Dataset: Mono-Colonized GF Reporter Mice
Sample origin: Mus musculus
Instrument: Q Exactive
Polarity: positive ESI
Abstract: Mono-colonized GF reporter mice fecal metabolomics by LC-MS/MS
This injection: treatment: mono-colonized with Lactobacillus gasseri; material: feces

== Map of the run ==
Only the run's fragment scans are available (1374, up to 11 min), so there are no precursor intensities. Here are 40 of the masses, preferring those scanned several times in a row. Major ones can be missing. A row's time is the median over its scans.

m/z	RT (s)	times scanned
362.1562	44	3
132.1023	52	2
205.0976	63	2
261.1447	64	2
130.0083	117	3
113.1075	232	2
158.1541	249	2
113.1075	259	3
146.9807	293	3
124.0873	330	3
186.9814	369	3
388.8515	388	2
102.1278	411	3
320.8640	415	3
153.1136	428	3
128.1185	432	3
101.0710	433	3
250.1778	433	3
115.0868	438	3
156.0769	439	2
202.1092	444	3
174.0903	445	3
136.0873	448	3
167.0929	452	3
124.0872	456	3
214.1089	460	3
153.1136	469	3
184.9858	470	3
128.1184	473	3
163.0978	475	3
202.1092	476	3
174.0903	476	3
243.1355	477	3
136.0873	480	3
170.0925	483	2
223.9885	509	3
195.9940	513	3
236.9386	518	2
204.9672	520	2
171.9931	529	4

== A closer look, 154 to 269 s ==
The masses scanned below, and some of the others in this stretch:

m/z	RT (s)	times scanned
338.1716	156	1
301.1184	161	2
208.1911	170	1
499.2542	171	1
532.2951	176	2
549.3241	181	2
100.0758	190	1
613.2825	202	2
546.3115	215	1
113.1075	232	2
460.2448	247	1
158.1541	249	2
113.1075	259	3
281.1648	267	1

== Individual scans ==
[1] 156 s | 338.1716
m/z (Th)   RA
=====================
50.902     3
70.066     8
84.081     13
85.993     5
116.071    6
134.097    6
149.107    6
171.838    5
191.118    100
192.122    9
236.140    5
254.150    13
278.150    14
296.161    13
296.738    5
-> Fragment formulas: 296.161 C14H22N3O4+, 278.150 C14H20N3O3+, 254.150 C12H20N3O3+, 191.118 C11H15N2O+. Ion formula C16H24N3O5+; adduct and structure open. Confidence 0.94. Likely class: Carboxylic acids and derivatives.

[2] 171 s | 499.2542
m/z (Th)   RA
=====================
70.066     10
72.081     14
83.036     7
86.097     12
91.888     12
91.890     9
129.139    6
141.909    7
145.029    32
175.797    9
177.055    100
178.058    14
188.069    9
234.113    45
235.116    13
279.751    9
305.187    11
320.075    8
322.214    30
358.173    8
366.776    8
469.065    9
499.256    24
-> Likely formula C24H36N4O6 ([M+Na]+, ion C24H36N4NaO6+). Confidence 0.93. Likely class: Polypeptides. Another ion of the same compound would help confirm this.

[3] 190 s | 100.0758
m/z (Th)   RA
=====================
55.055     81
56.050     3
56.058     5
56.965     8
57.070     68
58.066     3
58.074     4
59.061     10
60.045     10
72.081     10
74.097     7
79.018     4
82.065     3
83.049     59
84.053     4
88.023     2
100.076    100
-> Assigned ions: 83.049 C5H7O+, 57.070 C4H9+, 55.055 C4H7+. Ion formula C5H10NO+; adduct and structure open. Confidence 1.00.

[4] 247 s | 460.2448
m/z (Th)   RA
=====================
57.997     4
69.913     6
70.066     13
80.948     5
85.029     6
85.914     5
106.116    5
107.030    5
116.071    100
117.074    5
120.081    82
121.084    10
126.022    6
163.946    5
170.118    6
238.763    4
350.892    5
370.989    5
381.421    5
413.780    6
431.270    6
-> Likely formula C24H33N3O6 ([M+H]+, ion C24H34N3O6+). Confidence 0.93. Likely class: Carboxylic acids and derivatives.

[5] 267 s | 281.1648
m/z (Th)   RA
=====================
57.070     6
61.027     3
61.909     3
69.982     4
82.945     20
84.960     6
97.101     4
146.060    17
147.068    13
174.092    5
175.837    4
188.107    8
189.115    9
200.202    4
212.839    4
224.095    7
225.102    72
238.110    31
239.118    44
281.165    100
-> Assigned product ions: 239.118 C15H15N2O+, 225.102 C14H13N2O+, 188.107 C12H14NO+, 146.060 C9H8NO+. Ion formula probably C18H21N2O+. Confidence 0.73.

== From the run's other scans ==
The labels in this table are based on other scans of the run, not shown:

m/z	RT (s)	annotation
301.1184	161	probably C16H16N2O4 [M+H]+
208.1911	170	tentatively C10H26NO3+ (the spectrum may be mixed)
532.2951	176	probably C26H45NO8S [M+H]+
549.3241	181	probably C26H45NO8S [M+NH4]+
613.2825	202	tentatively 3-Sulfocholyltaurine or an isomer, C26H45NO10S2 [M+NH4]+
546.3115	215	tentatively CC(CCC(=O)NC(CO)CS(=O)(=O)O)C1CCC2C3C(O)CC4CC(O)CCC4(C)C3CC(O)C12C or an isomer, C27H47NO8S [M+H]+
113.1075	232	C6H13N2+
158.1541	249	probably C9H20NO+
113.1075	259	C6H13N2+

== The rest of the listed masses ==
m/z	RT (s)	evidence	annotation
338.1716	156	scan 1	C16H24N3O5+
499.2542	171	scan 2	probably C24H36N4O6 [M+Na]+
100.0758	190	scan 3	C5H10NO+
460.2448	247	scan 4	probably C24H33N3O6 [M+H]+
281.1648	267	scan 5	tentatively C18H21N2O+